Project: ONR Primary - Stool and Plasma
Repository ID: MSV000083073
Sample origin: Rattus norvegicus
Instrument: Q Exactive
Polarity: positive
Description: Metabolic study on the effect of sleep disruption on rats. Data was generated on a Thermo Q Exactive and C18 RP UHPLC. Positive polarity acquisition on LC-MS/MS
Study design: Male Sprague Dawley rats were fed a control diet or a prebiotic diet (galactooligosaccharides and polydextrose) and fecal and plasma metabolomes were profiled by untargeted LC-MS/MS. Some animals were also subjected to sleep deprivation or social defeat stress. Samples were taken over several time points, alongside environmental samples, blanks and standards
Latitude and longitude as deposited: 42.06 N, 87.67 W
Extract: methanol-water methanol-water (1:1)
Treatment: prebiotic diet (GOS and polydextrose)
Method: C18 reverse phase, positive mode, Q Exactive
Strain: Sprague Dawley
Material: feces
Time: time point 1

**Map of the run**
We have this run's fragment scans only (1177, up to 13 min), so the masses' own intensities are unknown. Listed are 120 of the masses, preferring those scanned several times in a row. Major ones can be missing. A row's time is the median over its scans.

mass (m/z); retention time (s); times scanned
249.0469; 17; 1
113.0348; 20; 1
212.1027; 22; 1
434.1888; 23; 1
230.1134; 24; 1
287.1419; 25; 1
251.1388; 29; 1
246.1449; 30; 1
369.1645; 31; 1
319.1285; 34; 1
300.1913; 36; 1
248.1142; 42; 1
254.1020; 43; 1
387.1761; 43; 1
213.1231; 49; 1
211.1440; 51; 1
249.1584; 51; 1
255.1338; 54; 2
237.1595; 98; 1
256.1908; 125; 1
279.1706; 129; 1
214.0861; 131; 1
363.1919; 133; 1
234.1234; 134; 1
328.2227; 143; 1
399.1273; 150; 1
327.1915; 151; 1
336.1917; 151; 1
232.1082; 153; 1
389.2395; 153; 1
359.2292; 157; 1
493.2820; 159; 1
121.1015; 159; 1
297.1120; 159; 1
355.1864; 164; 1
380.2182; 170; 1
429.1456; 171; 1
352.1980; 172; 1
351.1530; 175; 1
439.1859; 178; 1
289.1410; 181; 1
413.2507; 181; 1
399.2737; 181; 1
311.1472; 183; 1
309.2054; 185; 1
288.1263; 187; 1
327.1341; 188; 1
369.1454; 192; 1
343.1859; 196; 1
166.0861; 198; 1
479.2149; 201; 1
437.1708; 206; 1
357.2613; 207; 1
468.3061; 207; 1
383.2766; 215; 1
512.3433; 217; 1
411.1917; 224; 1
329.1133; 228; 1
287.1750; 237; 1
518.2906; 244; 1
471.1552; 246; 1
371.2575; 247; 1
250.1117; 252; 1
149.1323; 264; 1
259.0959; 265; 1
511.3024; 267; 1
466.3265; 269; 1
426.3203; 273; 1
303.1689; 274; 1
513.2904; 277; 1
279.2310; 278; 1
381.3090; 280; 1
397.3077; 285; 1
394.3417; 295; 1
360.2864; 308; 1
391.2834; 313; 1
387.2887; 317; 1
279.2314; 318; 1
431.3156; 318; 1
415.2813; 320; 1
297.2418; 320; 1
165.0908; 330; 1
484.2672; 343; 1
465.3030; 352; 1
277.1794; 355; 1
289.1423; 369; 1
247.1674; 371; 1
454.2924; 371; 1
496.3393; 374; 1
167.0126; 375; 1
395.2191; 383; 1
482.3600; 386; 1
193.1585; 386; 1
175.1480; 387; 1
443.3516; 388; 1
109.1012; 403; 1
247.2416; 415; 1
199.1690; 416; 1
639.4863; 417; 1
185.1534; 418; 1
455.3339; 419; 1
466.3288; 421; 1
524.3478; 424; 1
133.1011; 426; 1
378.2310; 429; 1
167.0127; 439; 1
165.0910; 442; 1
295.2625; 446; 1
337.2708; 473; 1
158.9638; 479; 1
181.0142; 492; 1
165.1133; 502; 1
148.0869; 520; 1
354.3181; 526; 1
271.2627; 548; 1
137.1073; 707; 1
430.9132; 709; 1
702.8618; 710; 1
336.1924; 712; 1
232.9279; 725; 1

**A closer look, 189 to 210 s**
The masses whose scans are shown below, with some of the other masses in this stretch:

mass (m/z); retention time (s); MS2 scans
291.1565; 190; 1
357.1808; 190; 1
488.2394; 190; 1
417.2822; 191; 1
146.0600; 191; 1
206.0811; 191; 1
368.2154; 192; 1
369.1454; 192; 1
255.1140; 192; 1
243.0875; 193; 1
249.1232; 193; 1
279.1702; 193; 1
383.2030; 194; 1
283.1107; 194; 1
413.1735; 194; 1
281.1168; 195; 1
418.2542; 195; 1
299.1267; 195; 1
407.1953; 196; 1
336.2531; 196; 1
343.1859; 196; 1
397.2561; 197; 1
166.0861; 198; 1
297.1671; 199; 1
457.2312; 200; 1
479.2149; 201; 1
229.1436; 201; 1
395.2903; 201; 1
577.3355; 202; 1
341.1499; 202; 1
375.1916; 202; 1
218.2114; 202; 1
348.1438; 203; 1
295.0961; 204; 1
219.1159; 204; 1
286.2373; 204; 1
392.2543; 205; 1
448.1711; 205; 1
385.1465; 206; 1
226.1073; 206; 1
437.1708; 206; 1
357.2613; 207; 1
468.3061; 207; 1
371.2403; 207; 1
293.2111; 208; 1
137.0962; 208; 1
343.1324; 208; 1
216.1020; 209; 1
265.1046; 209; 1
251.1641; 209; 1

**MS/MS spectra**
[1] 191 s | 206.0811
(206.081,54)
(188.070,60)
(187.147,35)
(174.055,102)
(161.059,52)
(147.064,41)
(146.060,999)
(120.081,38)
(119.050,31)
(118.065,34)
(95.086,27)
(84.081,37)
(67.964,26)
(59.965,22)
Composition C11H12NO3+; not identified further. This scan alone may not settle the call.
Assigned peaks: 206.081 C11H12NO3+ precursor | 188.070 C11H10NO2+ (loss of H2O) | 174.055 C10H8NO2+ (loss of CH4O) | 161.059 C10H9O2+ (loss of CH3NO) | 146.060 C9H8NO+ (loss of C2H4O2)

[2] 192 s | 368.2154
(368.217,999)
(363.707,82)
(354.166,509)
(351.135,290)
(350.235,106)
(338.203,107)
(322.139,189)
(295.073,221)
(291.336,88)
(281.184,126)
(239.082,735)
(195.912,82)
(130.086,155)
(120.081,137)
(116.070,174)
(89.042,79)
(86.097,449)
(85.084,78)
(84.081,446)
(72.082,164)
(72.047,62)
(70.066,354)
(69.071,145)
By mass alone: 130.086 C6H12NO2+, 120.081 C8H10N+, 116.070 C5H10NO2+, 86.097 C5H12N+, 84.081 C5H10N+, 72.082 C4H10N+, 70.066 C4H8N+, 69.071 C5H9+.

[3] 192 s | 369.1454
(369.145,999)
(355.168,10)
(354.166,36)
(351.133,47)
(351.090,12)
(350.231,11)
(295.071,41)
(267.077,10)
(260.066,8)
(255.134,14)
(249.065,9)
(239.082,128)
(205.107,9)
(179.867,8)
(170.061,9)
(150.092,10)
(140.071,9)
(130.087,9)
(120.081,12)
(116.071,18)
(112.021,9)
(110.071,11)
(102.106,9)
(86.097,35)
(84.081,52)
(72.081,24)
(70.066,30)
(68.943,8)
By mass alone: 150.092 C9H12NO+, 130.087 C6H12NO2+, 120.081 C8H10N+, 116.071 C5H10NO2+, 110.071 C5H8N3+, 86.097 C5H12N+, 84.081 C5H10N+, 72.081 C4H10N+, 70.066 C4H8N+.

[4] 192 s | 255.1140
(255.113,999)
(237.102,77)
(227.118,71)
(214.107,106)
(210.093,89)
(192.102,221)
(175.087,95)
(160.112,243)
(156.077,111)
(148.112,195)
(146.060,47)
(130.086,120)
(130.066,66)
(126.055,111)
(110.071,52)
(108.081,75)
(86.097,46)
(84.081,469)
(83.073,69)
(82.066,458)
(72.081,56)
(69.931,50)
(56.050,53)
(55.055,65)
Neutral losses: CH3NO to 210.093. By mass alone: 160.112 C11H14N+, 148.112 C10H14N+, 130.066 C9H8N+, 108.081 C7H10N+, 86.097 C5H12N+, 84.081 C5H10N+, 82.066 C5H8N+, 72.081 C4H10N+, 56.050 C3H6N+, 55.055 C4H7+.

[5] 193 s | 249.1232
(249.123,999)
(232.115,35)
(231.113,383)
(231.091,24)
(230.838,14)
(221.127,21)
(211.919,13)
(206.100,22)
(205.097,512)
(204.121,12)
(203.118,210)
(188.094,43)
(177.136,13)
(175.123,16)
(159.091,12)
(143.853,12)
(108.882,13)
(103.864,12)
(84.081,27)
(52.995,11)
Likely formula C13H16N2O3 ([M+H]+, ion C13H17N2O3+).
Chance of each structure for C13H16N2O3 [M+H]+: Cc1cc2c(cc1C)n(CCO)c(=O)c(=O)n2C (in silico): 0.14 | none of these: 0.86
Assigned peaks: 249.123 C13H17N2O3+ precursor | 231.113 C13H15N2O2+ (loss of H2O) | 205.097 C11H13N2O2+ (loss of C2H4O) | 203.118 C12H15N2O+ (loss of CH2O2) | 84.081 C5H10N+

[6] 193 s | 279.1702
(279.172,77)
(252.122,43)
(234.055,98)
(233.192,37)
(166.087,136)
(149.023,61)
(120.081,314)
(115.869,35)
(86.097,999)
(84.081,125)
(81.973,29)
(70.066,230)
Formula C15H22N2O3, ion [M+H]+. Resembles H-Leu-Phe-OH (CC(C)CC(N)C(=O)NC(Cc1ccccc1)C(=O)O) but not peak for peak; possibly an isomer.
Assigned peaks: 279.172 C15H23N2O3+ precursor | 166.087 C9H12NO2+ | 149.023 C8H5O3+ | 120.081 C8H10N+ | 86.097 C5H12N+ | 84.081 C5H10N+ | 70.066 C4H8N+

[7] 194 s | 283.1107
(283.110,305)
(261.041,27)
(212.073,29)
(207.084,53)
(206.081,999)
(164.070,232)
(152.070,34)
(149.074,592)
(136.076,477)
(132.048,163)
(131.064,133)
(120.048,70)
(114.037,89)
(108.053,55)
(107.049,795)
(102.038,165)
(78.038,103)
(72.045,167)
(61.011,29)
Likely formula C13H18N2O3S ([M+H]+, ion C13H19N2O3S+).
Chance of each structure for C13H18N2O3S [M+H]+: O=C(CCN=C(O)Cc1ccc(O)cc1)NCCS (in silico): 0.12 | none of these: 0.88
Assigned peaks: 283.110 C13H19N2O3S+ precursor | 206.081 C11H12NO3+ (loss of C2H7NS) | 164.070 C9H10NO2+ | 149.074 C5H13N2OS+ | 136.076 C8H10NO+ | 132.048 C5H10NOS+ | 131.064 C5H11N2S+ | 120.048 C4H10NOS+ | 114.037 C5H8NS+ | 107.049 C7H7O+ | 102.038 C4H8NS+ | 78.038 C2H8NS+ | 72.045 C3H6NO+

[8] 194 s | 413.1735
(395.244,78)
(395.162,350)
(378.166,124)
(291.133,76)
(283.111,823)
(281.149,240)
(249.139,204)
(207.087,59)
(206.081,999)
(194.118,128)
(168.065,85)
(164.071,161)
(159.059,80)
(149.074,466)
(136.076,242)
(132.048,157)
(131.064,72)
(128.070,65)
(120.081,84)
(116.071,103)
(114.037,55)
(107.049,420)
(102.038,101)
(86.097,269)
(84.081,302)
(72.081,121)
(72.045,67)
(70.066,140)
Likely formula C19H28N2O6S ([M+H]+, ion C19H29N2O6S+).
Chance of each structure for C19H28N2O6S [M+H]+: CC(C)(CO)C(O)C(=O)NCCC(=O)NCCSC(=O)Cc1ccc(O)cc1 (in silico): 0.17 | none of these: 0.83
Assigned peaks: 283.111 C13H19N2O3S+ | 281.149 C14H21N2O4+ | 249.139 C17H17N2+ | 206.081 C11H12NO3+ | 194.118 C11H16NO2+ | 168.065 C8H10NO3+ | 164.071 C9H10NO2+ | 159.059 C6H11N2OS+ | 149.074 C5H13N2OS+ | 136.076 C8H10NO+ | 132.048 C5H10NOS+ | 131.064 C5H11N2S+ | 128.070 C6H10NO2+ | 120.081 C8H10N+ | 116.071 C5H10NO2+ | 114.037 C5H8NS+ | 107.049 C7H7O+ | 102.038 C4H8NS+ | 86.097 C5H12N+ | 84.081 C5H10N+ | 72.081 C4H10N+ | 72.045 C3H6NO+ | 70.066 C4H8N+

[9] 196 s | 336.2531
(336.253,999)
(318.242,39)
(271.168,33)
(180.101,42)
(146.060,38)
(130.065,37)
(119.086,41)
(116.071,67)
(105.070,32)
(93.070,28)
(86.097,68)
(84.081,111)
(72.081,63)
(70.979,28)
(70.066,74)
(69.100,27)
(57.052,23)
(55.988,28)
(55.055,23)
Composition C20H34NO3+; not identified further.
Assigned peaks: 336.253 C20H34NO3+ precursor | 318.242 C20H32NO2+ (loss of H2O) | 180.101 C10H14NO2+ | 146.060 C9H8NO+ | 130.065 C9H8N+ | 119.086 C9H11+ | 116.071 C5H10NO2+ | 105.070 C8H9+ | 93.070 C7H9+ | 86.097 C5H12N+ | 84.081 C5H10N+ | 72.081 C4H10N+ | 70.066 C4H8N+ | 55.055 C4H7+

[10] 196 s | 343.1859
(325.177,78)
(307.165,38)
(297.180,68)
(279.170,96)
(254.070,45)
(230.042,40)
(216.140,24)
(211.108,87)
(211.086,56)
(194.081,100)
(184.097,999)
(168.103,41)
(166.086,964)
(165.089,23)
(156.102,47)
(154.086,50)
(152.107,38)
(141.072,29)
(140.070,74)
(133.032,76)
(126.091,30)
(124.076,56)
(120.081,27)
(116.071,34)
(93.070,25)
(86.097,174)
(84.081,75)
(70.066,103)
Likely formula C16H26N2O6 ([M+H]+, ion C16H27N2O6+).
Chance of each structure for C16H26N2O6 [M+H]+: CCC(C)C(NC(=O)C1CCCN1C(=O)CCCC(=O)O)C(=O)O (in silico): 0.10 | none of these: 0.90
Assigned peaks: 325.177 C16H25N2O5+ (loss of H2O) | 297.180 C15H25N2O4+ (loss of CH2O2) | 279.170 C15H23N2O3+ (loss of CH2O2 + H2O) | 211.108 C10H15N2O3+ | 194.081 C10H12NO3+ | 184.097 C9H14NO3+ | 168.103 C9H14NO2+ | 166.086 C9H12NO2+ | 156.102 C8H14NO2+ | 154.086 C8H12NO2+ | 140.070 C7H10NO2+ | 124.076 C7H10NO+ | 86.097 C5H12N+ | 84.081 C5H10N+ | 70.066 C4H8N+

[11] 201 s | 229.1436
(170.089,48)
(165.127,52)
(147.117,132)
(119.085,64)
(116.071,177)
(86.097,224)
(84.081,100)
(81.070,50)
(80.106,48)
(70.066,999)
By mass alone: 86.097 C5H12N+, 84.081 C5H10N+, 70.066 C4H8N+. Ranked ion formulas (unconfirmed): C13H17N4+, score 0.18.

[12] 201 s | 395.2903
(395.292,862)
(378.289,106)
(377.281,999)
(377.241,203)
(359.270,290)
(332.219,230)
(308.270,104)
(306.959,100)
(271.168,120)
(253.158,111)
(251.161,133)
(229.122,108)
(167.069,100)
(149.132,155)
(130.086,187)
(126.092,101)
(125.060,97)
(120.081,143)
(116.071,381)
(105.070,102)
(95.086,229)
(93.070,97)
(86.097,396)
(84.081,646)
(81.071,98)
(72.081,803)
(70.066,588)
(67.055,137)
Likely formula C22H38N2O4 ([M+H]+, ion C22H39N2O4+).
Assigned peaks: 395.292 C22H39N2O4+ precursor | 378.289 C22H38N2O3+• | 377.281 C22H37N2O3+ (loss of H2O) | 359.270 C22H35N2O2+ (loss of 2 H2O) | 149.132 C11H17+ | 130.086 C6H12NO2+ | 126.092 C7H12NO+ | 125.060 C7H9O2+ | 120.081 C8H10N+ | 116.071 C5H10NO2+ | 105.070 C8H9+ | 95.086 C7H11+ | 93.070 C7H9+ | 86.097 C5H12N+ | 84.081 C5H10N+ | 81.071 C6H9+ | 72.081 C4H10N+ | 70.066 C4H8N+ | 67.055 C5H7+

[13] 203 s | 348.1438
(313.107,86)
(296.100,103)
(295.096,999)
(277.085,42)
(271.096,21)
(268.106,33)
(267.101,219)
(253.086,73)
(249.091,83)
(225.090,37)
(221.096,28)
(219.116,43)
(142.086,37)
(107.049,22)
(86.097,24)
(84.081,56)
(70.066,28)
Likely formula C18H18O6 ([M+NH4]+, ion C18H22NO6+).
Chance of each structure for C18H18O6 [M+NH4]+: O=C(O)CCc1ccc(O)c(-c2cc(CCC(=O)O)ccc2O)c1: 0.09 | 2,2-bis(3-hydroxyphenyl)hexanedioic acid, O=C(O)CCCC(C(=O)O)(c1cccc(O)c1)c1cccc(O)c1: 0.04 | O=C(O)CCc1cccc(O)c1-c1c(O)cccc1CCC(=O)O (in silico): 0.03 | none of these: 0.84
Assigned peaks: 313.107 C18H17O5+ (loss of H2O + NH3) | 295.096 C18H15O4+ (loss of 2 H2O + NH3) | 277.085 C18H13O3+ | 267.101 C17H15O3+ | 253.086 C16H13O3+ | 249.091 C17H13O2+

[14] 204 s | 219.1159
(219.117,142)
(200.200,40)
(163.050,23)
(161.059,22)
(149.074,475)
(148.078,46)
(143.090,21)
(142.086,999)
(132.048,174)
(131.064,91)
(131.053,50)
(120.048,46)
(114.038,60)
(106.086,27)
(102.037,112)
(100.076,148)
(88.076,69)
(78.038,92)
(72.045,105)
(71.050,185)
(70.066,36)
Likely formula C9H18N2O2S ([M+H]+, ion C9H19N2O2S+).
Chance of each structure for C9H18N2O2S [M+H]+: CC(C)C(=O)NCCC(=O)NCCS (in silico): 0.16 | N-[3-oxo-3-(2-sulfanylethylamino)propyl]butanamide, CCCC(=O)NCCC(=O)NCCS: 0.08 | none of these: 0.76
Assigned peaks: 219.117 C9H19N2O2S+ precursor | 149.074 C5H13N2OS+ (loss of C4H6O) | 148.078 C6H14NOS+ (loss of C3H5NO) | 142.086 C7H12NO2+ (loss of C2H7NS) | 132.048 C5H10NOS+ (loss of C4H9NO) | 131.064 C5H11N2S+ (loss of C4H8O2) | 131.053 C6H11OS+ (loss of C3H8N2O) | 120.048 C4H10NOS+ (loss of C5H9NO) | 114.038 C5H8NS+ | 102.037 C4H8NS+ | 100.076 C5H10NO+ | 88.076 C4H10NO+ | 78.038 C2H8NS+ | 72.045 C3H6NO+ | 71.050 C4H7O+

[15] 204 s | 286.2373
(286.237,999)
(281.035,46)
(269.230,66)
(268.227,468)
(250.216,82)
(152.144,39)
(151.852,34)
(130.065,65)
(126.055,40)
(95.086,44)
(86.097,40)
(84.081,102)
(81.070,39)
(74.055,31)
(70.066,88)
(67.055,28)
Likely formula C16H31NO3 ([M+H]+, ion C16H32NO3+).
Chance of each structure for C16H31NO3 [M+H]+: CC1NC(CCCCCCCCCC(=O)O)CCC1O (in silico): 0.14 | none of these: 0.86
Assigned peaks: 286.237 C16H32NO3+ precursor | 268.227 C16H30NO2+ (loss of H2O) | 250.216 C16H28NO+ (loss of 2 H2O) | 152.144 C10H18N+ | 126.055 C6H8NO2+ | 95.086 C7H11+ | 86.097 C5H12N+ | 84.081 C5H10N+ | 81.070 C6H9+ | 70.066 C4H8N+ | 67.055 C5H7+

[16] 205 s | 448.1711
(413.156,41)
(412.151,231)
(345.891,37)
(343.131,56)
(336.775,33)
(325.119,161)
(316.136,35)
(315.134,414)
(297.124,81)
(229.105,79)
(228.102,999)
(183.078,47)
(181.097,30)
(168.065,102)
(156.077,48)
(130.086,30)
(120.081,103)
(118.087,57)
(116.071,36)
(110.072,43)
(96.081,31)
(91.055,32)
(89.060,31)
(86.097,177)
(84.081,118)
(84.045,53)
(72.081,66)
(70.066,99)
Neutral losses: 2 H2O to 412.151. Ranked ion formulas (unconfirmed): C21H26N3O8+, score 0.64. If right, neutral C21H25N3O8, [M+H]+. Under C21H26N3O8+: fragments: 412.151 C21H22N3O6+, 343.131 C18H19N2O5+, 325.119 C18H17N2O4+, 315.134 C17H19N2O4+, 297.124 C17H17N2O3+, 228.102 C14H14NO2+, 183.078 C8H11N2O3+, 168.065 C8H10NO3+, 156.077 C6H10N3O2+, 120.081 C8H10N+, 118.087 C5H12NO2+, 110.072 C5H8N3+, 86.097 C5H12N+, 84.081 C5H10N+, 84.045 C4H6NO+, 72.081 C4H10N+, 70.066 C4H8N+.

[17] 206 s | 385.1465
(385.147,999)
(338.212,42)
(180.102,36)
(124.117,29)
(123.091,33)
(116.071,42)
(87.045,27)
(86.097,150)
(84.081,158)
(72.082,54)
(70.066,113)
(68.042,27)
By mass alone: 123.091 C7H11N2+, 116.071 C5H10NO2+, 86.097 C5H12N+, 84.081 C5H10N+, 72.082 C4H10N+, 70.066 C4H8N+. Ranked ion formulas (unconfirmed): C14H21N6O7+, score 0.29.

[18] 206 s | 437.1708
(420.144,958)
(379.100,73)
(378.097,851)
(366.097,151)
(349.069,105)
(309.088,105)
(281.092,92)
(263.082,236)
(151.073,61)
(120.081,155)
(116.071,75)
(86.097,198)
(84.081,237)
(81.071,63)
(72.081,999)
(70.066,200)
Best ion formula, uncertain: C24H25N2O6+.
Assigned peaks: 420.144 C24H22NO6+ (loss of NH3) | 378.097 C21H16NO6+ (loss of C3H9N) | 366.097 C20H16NO6+ (loss of C4H9N) | 309.088 C17H13N2O4+ | 281.092 C16H13N2O3+ | 263.082 C16H11N2O2+ | 120.081 C8H10N+ | 116.071 C5H10NO2+ | 86.097 C5H12N+ | 84.081 C5H10N+ | 81.071 C6H9+ | 72.081 C4H10N+ | 70.066 C4H8N+

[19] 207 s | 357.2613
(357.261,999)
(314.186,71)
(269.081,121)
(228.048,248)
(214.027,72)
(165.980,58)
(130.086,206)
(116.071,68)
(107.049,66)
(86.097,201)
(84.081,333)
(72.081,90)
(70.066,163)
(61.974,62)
By mass alone: 130.086 C6H12NO2+, 116.071 C5H10NO2+, 107.049 C7H7O+, 86.097 C5H12N+, 84.081 C5H10N+, 72.081 C4H10N+, 70.066 C4H8N+.

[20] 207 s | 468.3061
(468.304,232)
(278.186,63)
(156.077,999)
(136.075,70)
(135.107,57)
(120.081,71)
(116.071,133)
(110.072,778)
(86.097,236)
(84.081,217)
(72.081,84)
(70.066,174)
Likely formula C24H41N3O6 ([M+H]+, ion C24H42N3O6+). Class: Carboxylic acids and derivatives. This scan alone may not settle the call.
Assigned peaks: 468.304 C24H42N3O6+ precursor | 278.186 C15H24N3O2+ | 156.077 C6H10N3O2+ | 136.075 C8H10NO+ | 120.081 C8H10N+ | 116.071 C5H10NO2+ | 110.072 C5H8N3+ | 86.097 C5H12N+ | 84.081 C5H10N+ | 72.081 C4H10N+ | 70.066 C4H8N+

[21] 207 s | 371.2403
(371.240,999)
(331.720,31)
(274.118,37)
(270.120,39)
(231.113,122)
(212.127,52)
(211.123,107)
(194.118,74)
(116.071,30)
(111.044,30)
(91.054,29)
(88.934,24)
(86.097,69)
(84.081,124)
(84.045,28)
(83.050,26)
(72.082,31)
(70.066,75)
By mass alone: 116.071 C5H10NO2+, 111.044 C6H7O2+, 91.054 C7H7+, 86.097 C5H12N+, 84.081 C5H10N+, 84.045 C4H6NO+, 72.082 C4H10N+, 70.066 C4H8N+.

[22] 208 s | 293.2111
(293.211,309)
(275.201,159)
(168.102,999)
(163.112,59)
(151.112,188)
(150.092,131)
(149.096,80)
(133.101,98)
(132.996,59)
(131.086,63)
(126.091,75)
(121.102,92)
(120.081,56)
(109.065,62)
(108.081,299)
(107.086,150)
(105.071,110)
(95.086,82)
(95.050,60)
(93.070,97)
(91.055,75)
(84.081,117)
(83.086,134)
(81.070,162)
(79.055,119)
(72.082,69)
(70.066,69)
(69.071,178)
Neutral losses: H2O to 275.201. By mass alone: 151.112 C10H15O+, 133.101 C10H13+, 131.086 C10H11+, 121.102 C9H13+, 109.065 C7H9O+, 107.086 C8H11+, 105.071 C8H9+, 95.086 C7H11+, 95.050 C6H7O+, 93.070 C7H9+, 91.055 C7H7+, 84.081 C5H10N+, 83.086 C6H11+, 81.070 C6H9+, 79.055 C6H7+, 72.082 C4H10N+, 70.066 C4H8N+, 69.071 C5H9+.

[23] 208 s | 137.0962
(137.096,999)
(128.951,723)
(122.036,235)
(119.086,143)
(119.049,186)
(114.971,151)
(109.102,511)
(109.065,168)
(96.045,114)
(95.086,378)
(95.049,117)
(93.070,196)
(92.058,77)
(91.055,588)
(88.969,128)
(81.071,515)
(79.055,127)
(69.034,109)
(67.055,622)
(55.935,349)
Composition C9H13O+; not identified further.
Assigned peaks: 137.096 C9H13O+ precursor | 119.086 C9H11+ (loss of H2O) | 109.102 C8H13+ (loss of CO) | 109.065 C7H9O+ (loss of C2H4) | 95.086 C7H11+ (loss of C2H2O) | 95.049 C6H7O+ (loss of C3H6) | 93.070 C7H9+ (loss of C2H4O) | 91.055 C7H7+ (loss of C2H6O) | 81.071 C6H9+ (loss of C3H4O) | 79.055 C6H7+ (loss of C3H6O) | 69.034 C4H5O+ (loss of C5H8) | 67.055 C5H7+ (loss of C4H6O)

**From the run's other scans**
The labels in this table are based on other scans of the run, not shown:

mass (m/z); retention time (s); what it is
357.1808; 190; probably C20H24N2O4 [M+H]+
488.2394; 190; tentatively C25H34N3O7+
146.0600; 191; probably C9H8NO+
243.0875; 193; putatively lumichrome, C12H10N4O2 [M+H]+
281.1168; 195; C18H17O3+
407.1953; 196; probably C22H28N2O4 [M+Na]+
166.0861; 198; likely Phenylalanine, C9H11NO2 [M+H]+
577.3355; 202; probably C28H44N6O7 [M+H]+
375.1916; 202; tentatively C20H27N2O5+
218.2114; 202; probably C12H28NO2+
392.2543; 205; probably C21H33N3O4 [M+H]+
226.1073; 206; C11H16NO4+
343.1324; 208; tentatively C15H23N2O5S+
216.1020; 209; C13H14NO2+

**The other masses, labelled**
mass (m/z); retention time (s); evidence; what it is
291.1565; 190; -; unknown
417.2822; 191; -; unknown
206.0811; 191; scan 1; probably C11H12NO3+
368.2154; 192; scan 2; unknown
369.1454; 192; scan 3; unknown
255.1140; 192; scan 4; unknown
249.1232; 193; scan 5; probably C13H16N2O3 [M+H]+
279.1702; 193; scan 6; tentatively H-Leu-Phe-OH or an isomer, C15H22N2O3 [M+H]+
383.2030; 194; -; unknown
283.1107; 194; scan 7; probably C13H18N2O3S [M+H]+
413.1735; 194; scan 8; probably C19H28N2O6S [M+H]+
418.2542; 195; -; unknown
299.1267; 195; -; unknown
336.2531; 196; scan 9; C20H34NO3+
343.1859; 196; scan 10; probably C16H26N2O6 [M+H]+
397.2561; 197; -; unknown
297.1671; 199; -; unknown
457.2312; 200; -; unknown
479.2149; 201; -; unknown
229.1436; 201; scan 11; unknown
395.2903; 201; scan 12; probably C22H38N2O4 [M+H]+
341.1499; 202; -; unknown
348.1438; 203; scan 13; probably C18H18O6 [M+NH4]+
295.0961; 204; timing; probably [M+H-2H2O]+ of the molecule that gives 348.1438 (C18H18O6)
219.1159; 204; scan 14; probably C9H18N2O2S [M+H]+
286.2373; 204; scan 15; probably C16H31NO3 [M+H]+
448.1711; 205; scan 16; unknown
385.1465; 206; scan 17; unknown
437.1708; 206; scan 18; tentatively C24H25N2O6+
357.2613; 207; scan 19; unknown
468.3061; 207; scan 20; probably C24H41N3O6 [M+H]+
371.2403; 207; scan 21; unknown
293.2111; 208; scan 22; unknown
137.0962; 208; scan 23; C9H13O+
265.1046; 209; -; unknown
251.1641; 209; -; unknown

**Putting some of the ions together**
- At 203 s, 2 masses probably come from one molecule, C18H18O6: 348.1438 [M+NH4]+ and 295.0961 [M+H-2H2O]+.